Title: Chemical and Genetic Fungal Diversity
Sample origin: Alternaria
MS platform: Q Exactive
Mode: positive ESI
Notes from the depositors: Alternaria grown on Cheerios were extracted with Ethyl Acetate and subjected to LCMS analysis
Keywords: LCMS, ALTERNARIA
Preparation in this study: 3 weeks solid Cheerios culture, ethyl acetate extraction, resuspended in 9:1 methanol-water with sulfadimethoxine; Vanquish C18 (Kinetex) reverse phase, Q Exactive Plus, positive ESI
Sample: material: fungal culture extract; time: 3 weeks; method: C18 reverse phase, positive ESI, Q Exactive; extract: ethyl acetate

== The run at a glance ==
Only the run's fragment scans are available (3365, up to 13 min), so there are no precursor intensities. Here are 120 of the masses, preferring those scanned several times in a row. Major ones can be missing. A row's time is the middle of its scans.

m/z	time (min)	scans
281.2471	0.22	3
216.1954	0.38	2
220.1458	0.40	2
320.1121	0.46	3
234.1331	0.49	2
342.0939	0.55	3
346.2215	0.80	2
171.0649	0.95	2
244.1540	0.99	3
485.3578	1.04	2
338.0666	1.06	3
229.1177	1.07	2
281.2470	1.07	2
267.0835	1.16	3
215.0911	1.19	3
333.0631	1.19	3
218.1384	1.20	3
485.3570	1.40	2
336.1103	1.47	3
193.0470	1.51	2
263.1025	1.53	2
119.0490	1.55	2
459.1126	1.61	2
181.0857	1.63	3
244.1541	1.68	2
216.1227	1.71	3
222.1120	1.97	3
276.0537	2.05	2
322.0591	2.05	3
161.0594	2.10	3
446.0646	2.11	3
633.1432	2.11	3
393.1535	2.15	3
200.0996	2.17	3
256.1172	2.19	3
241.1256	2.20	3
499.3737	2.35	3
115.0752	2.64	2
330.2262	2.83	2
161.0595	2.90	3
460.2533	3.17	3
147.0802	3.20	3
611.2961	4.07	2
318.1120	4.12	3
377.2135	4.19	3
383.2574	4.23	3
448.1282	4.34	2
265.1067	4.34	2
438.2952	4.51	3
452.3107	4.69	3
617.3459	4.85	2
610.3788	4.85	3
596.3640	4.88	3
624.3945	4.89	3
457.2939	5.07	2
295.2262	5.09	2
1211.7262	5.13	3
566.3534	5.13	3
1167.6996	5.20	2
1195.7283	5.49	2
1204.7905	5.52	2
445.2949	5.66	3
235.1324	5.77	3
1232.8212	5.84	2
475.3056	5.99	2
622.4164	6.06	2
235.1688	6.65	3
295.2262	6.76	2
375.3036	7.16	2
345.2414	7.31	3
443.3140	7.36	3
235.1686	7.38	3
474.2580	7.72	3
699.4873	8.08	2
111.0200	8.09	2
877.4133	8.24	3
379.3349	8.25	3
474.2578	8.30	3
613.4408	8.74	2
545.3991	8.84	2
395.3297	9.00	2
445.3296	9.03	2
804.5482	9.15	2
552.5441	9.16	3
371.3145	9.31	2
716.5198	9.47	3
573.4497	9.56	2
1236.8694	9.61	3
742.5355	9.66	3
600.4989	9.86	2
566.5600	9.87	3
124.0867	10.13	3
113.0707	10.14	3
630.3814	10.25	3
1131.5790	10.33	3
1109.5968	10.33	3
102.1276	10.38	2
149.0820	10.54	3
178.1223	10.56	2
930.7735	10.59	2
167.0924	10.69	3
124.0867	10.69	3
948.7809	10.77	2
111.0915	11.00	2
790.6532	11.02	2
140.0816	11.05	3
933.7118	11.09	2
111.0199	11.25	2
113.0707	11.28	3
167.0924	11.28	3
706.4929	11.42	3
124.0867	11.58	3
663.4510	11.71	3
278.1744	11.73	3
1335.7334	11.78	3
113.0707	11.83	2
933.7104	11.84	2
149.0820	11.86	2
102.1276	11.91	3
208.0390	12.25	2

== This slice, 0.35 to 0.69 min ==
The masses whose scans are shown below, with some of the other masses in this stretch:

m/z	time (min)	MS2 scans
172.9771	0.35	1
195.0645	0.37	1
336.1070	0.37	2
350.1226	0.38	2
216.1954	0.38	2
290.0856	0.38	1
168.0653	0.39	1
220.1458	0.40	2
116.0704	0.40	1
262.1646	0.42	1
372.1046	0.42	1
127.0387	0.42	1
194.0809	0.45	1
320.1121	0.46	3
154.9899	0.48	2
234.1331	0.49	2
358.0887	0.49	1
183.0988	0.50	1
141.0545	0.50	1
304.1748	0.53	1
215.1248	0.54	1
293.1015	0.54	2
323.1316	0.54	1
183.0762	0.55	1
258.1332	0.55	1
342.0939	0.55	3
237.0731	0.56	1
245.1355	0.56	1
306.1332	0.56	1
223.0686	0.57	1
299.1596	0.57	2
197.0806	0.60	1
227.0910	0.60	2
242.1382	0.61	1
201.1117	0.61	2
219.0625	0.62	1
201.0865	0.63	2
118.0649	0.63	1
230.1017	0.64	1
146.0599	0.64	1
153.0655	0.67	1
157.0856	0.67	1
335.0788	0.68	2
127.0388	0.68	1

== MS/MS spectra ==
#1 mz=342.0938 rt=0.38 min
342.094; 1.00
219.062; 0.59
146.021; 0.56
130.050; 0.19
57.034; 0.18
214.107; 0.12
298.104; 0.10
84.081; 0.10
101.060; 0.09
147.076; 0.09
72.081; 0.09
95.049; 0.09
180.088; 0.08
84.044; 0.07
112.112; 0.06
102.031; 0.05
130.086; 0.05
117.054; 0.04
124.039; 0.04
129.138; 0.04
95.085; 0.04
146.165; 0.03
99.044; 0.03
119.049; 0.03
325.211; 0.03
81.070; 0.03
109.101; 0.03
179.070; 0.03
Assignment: Best ion formula, uncertain: C16H17NNaO6+. This ion alone may not settle the call. Estimated probability 0.60.
Annotated peaks:
  57.034 C3H5O+
  72.081 C4H10N+
  81.070 C6H9+
  84.044 C4H6NO+
  84.081 C5H10N+
  95.049 C6H7O+
  95.085 C7H11+
  99.044 C5H7O2+
  101.060 C5H9O2+
  102.031 C5H5NNa+
  109.101 C8H13+
  117.054 C5H9O3+
  119.049 C8H7O+
  124.039 C6H6NO2+
  130.050 C5H8NO3+
  130.086 C6H12NO2+
  146.021 C6H5NNaO2+
  179.070 C10H11O3+
  219.062 C10H12NaO4+
  298.104 C15H17NNaO4+ loss of CO2
  342.094 precursor

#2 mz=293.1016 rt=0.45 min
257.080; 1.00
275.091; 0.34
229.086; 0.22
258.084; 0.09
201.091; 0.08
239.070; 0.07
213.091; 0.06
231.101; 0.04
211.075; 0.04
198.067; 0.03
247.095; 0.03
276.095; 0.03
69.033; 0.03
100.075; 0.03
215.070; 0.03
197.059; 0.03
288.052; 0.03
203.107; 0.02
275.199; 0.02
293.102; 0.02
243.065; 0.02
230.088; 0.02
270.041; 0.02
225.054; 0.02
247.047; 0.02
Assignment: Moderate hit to Altenuene, COc1cc(O)c2c(c1)C1=CC(O)C(O)CC1(C)OC2=O; C15H16O6 as [M+H]+. The formula is firmer than the structure.
Annotated peaks:
  69.033 C4H5O+
  197.059 C13H9O2+
  201.091 C13H13O2+ loss of C2H4O4
  203.107 C13H15O2+ loss of C2H2O4
  211.075 C14H11O2+
  213.091 C14H13O2+ loss of CH4O4
  215.070 C13H11O3+ loss of C2H6O3
  225.054 C14H9O3+
  229.086 C14H13O3+ loss of CH2O2 + H2O
  231.101 C14H15O3+ loss of CH2O3
  239.070 C15H11O3+ loss of 3 H2O
  257.080 C15H13O4+ loss of 2 H2O
  275.091 C15H15O5+ loss of H2O
  293.102 precursor

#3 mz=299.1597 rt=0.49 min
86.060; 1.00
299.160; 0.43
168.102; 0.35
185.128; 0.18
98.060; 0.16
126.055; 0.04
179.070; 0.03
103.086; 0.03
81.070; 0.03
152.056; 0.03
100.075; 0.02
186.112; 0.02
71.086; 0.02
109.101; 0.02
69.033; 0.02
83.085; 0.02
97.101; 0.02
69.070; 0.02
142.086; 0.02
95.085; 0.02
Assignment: Best ion formula, uncertain: C14H23N2O5+. Estimated probability 0.71.
Annotated peaks:
  86.060 C4H8NO+
  98.060 C5H8NO+
  168.102 C9H14NO2+
  185.128 C9H17N2O2+
  299.160 precursor

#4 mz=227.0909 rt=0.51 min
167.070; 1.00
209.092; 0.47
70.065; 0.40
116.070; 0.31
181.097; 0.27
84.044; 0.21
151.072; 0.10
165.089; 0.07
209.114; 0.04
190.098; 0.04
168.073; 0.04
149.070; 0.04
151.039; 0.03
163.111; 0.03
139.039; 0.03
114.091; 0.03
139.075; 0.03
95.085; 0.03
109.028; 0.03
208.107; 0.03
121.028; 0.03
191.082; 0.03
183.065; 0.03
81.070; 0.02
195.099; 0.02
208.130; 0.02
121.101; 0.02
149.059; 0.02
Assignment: Neutral losses: C2H4O2 to 167.070. Low-mass fragments fit 116.070 C5H10NO2+, 84.044 C4H6NO+, 70.065 C4H8N+. Possible markers: 84.044 (glutamate or glutamine fragment), 70.065 (proline immonium).

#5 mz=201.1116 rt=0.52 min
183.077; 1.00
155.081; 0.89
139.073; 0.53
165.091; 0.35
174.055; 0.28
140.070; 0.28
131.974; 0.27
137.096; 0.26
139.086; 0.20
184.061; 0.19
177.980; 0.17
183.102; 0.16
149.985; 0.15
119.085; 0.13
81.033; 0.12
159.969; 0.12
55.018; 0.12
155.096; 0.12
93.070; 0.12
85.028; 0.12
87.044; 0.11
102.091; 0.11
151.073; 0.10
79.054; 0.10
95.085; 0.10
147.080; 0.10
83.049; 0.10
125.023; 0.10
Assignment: Best ion formula, uncertain: C10H17O4+. A better scan would help confirm this. Much of the strong signal is not assigned to this ion.

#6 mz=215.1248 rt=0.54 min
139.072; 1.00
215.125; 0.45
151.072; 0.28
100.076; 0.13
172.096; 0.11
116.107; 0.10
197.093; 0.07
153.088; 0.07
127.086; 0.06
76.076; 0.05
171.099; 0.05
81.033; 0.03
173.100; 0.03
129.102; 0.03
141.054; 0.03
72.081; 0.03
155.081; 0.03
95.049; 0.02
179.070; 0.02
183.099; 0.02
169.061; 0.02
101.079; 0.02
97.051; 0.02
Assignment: Best ion formula, uncertain: C7H15N6O2+. Estimated probability 0.59.
Ranked candidates for C7H14N6O2 [M+H]+:
  2-N,4-N-bis(methoxymethyl)-1,3,5-triazine-2,4,6-triamine, COCNc1nc(N)nc(NCOC)n1 (0.19)
  2-N,2-N-bis(methoxymethyl)-1,3,5-triazine-2,4,6-triamine, COCN(COC)c1nc(N)nc(N)n1 (0.09)
  other (0.72)
Annotated peaks:
  76.076 C3H10NO+
  215.125 precursor

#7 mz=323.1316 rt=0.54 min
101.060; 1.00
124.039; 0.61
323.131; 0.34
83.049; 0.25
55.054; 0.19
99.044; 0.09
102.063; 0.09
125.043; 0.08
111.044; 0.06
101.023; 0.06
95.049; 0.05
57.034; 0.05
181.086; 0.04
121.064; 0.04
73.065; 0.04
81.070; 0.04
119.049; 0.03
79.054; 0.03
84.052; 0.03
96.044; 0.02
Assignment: Low-mass fragments fit 124.039 C6H6NO2+, 111.044 C6H7O2+, 101.060 C5H9O2+, 101.023 C4H5O3+, 99.044 C5H7O2+, 83.049 C5H7O+, 55.054 C4H7+.

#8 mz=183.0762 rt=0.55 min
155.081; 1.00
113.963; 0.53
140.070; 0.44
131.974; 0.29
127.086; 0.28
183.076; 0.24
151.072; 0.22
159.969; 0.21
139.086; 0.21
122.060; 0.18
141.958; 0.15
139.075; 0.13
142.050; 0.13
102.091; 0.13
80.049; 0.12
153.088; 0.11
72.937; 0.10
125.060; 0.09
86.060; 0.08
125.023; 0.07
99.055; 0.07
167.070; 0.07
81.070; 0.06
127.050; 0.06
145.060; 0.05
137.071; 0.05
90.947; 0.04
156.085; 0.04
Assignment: Tentatively 4-(3-methyl-2,5-dioxoimidazolidin-1-yl)butanoic acid, CN1CC(=O)N(CCCC(=O)O)C1=O or a related isomer (C8H12N2O4, [M+H-H2O]+). Estimated probability 0.50.
Ranked candidates for C8H12N2O4 [M+H-H2O]+:
  4-(3-methyl-2,5-dioxoimidazolidin-1-yl)butanoic acid, CN1CC(=O)N(CCCC(=O)O)C1=O (0.38)
  other (0.62)
Annotated peaks:
  80.049 C5H6N+
  81.070 C6H9+
  86.060 C4H8NO+ loss of C4H3NO2
  99.055 C4H7N2O+ loss of C4H4O2
  122.060 C7H8NO+ loss of CH3NO2
  125.023 C6H5O3+ loss of C2H6N2
  125.060 C7H9O2+ loss of CH2N2O
  127.050 C5H7N2O2+ loss of C3H4O
  127.086 C6H11N2O+ loss of C2O2
  137.071 C7H9N2O+ loss of CH2O2
  139.086 C7H11N2O+ loss of CO2
  140.070 C7H10NO2+ loss of HNCO
  142.050 C6H8NO3+ loss of C2H3N
  145.060 C5H9N2O3+ loss of C3H2
  155.081 C7H11N2O2+ loss of CO
  183.076 precursor

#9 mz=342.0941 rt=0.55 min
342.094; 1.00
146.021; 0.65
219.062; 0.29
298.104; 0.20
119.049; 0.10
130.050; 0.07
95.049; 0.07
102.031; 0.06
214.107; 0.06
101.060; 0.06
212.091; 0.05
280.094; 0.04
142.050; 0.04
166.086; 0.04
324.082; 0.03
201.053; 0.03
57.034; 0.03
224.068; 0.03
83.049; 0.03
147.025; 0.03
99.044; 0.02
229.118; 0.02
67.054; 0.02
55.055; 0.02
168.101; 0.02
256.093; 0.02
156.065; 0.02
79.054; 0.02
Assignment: Best ion formula, uncertain: C16H17NNaO6+. This ion alone may not settle the call. Estimated probability 0.70.
Annotated peaks:
  57.034 C3H5O+
  83.049 C5H7O+
  95.049 C6H7O+
  101.060 C5H9O2+
  102.031 C5H5NNa+
  119.049 C8H7O+
  130.050 C5H8NO3+
  142.050 C6H8NO3+
  146.021 C6H5NNaO2+
  166.086 C9H12NO2+
  201.053 C10H10NaO3+
  212.091 C10H14NO4+
  219.062 C10H12NaO4+
  224.068 C12H11NNaO2+
  280.094 C15H15NNaO3+ loss of CH2O3
  298.104 C15H17NNaO4+ loss of CO2
  342.094 precursor

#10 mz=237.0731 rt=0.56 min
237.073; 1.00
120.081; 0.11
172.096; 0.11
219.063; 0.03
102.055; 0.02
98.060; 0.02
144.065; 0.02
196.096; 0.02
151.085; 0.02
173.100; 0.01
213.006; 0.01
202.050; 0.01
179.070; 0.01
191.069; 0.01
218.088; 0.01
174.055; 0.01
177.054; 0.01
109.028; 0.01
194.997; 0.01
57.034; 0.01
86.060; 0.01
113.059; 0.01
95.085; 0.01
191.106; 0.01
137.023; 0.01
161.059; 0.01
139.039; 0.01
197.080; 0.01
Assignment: Neutral losses: H2O to 219.063. Low-mass fragments fit 144.065 C6H10NO3+, 139.039 C7H7O3+, 113.059 C6H9O2+, 109.028 C6H5O2+, 102.055 C4H8NO2+, 98.060 C5H8NO+, 95.085 C7H11+, 86.060 C4H8NO+, 57.034 C3H5O+.

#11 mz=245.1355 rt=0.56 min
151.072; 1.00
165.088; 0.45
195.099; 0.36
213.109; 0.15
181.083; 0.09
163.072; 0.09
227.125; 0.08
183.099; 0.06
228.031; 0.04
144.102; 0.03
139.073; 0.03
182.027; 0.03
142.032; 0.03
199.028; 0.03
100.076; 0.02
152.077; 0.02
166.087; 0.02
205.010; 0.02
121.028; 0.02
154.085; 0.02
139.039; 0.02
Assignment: Best ion formula, uncertain: C8H17N6O3+. A better scan would help confirm this. Estimated probability 0.66.
Ranked candidates for C8H16N6O3 [M+H]+:
  COCNc1nc(NCO)nc(NCOC)n1 (0.25)
  COCN(COC)c1nc(N)nc(NCO)n1 (0.11)
  other (0.64)
Annotated peaks:
  163.072 C6H7N6+
  165.088 C6H9N6+
  181.083 C6H9N6O+
  183.099 C6H11N6O+ loss of C2H6O2
  195.099 C7H11N6O+
  213.109 C7H13N6O2+ loss of CH4O
  227.125 C8H15N6O2+ loss of H2O

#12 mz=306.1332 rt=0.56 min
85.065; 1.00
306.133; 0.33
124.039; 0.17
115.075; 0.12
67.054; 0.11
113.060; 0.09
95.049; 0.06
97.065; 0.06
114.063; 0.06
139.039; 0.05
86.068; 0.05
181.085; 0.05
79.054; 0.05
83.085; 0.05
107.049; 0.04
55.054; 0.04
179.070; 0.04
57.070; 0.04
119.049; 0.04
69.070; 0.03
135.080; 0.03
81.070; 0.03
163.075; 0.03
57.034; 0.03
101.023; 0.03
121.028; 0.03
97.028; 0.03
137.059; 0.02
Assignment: Best ion formula, uncertain: C16H20NO5+. This ion alone may not settle the call. Estimated probability 0.78.
Annotated peaks:
  55.054 C4H7+
  57.070 C4H9+
  67.054 C5H7+
  79.054 C6H7+
  83.085 C6H11+
  85.065 C5H9O+
  95.049 C6H7O+
  97.065 C6H9O+
  107.049 C7H7O+
  113.060 C6H9O2+
  115.075 C6H11O2+
  124.039 C6H6NO2+
  139.039 C7H7O3+
  179.070 C10H11O3+
  181.085 C10H13O3+
  306.133 precursor

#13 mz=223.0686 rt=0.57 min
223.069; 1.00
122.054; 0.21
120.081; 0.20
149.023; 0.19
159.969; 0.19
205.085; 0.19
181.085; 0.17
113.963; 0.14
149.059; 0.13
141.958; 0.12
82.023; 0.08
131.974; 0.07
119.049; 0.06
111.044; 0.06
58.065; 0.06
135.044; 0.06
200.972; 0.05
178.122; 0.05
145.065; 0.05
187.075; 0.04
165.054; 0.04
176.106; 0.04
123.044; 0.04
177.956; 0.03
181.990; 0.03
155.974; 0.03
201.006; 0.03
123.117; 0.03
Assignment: Composition C8H12N2NaO4+; not identified further. This ion alone may not settle the call.

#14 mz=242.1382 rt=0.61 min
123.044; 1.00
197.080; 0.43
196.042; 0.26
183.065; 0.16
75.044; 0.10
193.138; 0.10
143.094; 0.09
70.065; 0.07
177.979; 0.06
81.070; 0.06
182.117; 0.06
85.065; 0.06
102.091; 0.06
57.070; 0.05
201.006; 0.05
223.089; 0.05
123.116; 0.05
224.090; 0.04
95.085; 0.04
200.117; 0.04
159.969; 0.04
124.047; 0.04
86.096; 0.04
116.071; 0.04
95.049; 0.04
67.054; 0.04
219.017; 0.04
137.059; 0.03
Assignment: Ion C12H20NO4+, likely [M+NH4]+ of C12H16O4; structure open. Estimated probability 0.80.
Annotated peaks:
  57.070 C4H9+
  75.044 C3H7O2+
  81.070 C6H9+
  85.065 C5H9O+
  95.085 C7H11+
  123.044 C7H7O2+
  123.116 C9H15+
  182.117 C10H16NO2+ loss of C2H4O2
  183.065 C9H11O4+ loss of C3H9N
  197.080 C10H13O4+ loss of C2H7N

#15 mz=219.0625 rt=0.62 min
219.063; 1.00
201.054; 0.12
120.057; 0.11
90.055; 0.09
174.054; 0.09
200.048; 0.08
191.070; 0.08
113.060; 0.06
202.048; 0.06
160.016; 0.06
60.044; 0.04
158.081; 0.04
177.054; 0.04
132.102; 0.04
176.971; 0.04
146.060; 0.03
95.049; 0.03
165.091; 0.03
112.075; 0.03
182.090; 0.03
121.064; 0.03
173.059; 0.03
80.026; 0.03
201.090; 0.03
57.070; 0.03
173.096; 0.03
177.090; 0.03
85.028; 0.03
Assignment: Best ion formula, uncertain: C10H12NaO4+. A better scan would help confirm this.

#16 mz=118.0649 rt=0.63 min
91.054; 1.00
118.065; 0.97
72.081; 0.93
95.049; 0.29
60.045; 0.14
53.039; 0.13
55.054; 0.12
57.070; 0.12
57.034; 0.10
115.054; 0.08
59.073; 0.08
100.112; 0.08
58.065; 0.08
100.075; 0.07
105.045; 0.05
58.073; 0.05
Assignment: Best ion formula, uncertain: C8H8N+.

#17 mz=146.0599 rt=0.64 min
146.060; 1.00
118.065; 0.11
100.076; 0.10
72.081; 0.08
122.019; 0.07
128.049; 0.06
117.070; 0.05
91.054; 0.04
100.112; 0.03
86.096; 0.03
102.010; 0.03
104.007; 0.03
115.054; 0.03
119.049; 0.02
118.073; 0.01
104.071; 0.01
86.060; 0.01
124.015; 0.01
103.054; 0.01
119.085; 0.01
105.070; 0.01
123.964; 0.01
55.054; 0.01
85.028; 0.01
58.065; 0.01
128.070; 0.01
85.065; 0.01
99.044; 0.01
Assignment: Best ion formula, uncertain: C9H8NO+.

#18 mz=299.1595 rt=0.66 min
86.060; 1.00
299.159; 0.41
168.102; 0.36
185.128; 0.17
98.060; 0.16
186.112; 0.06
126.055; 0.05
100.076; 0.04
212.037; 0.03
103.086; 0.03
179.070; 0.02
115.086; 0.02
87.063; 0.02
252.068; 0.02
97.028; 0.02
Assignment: Best ion formula, uncertain: C14H23N2O5+. Estimated probability 0.71.
Annotated peaks:
  86.060 C4H8NO+
  98.060 C5H8NO+
  126.055 C6H8NO2+
  168.102 C9H14NO2+
  185.128 C9H17N2O2+
  186.112 C9H16NO3+
  299.159 precursor

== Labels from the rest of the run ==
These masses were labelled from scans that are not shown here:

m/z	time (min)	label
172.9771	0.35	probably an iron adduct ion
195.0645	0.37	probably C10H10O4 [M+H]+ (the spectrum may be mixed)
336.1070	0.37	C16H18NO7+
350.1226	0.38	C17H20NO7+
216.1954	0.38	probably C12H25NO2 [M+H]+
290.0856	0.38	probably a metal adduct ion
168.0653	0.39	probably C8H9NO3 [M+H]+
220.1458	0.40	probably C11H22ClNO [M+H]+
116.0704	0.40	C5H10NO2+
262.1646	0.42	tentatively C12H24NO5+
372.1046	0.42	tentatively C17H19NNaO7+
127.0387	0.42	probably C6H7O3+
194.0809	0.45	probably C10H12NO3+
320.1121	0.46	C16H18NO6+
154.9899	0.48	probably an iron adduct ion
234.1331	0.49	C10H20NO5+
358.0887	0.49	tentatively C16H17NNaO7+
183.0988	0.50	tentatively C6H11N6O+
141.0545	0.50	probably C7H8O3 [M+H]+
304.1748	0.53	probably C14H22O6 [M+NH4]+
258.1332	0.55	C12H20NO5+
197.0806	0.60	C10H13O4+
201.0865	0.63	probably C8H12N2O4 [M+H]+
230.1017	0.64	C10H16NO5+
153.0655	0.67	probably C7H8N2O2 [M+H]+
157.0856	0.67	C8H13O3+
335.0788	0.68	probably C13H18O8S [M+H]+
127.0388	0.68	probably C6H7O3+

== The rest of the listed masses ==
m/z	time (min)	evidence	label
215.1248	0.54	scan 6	tentatively C7H15N6O2+
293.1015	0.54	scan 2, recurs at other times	tentatively Altenuene or an isomer, C15H16O6 [M+H]+ (perhaps background, or a peak's tail)
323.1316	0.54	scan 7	no label
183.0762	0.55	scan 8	tentatively 4-(3-methyl-2,5-dioxoimidazolidin-1-yl)butanoic acid or an isomer, C8H12N2O4 [M+H-H2O]+
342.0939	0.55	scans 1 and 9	tentatively C16H17NNaO6+
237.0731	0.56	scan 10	no label
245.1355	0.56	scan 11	tentatively C8H17N6O3+
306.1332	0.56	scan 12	tentatively C16H20NO5+
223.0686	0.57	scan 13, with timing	probably [M+Na]+ of the molecule that gives 201.0865 (C8H12N2O4)
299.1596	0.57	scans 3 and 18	tentatively C14H23N2O5+
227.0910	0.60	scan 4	no label
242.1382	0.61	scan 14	probably C12H16O4 [M+NH4]+
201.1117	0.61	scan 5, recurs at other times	tentatively C10H17O4+ (the spectrum may be mixed) (perhaps background, or a peak's tail)
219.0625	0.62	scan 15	tentatively C10H12NaO4+
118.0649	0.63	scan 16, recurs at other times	tentatively C8H8N+ (perhaps background, or a peak's tail)
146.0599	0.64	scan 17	tentatively C9H8NO+

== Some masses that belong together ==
- At 0.63 min, 2 masses probably come from one molecule, C8H12N2O4: 201.0865 [M+H]+ and 223.0686 [M+Na]+.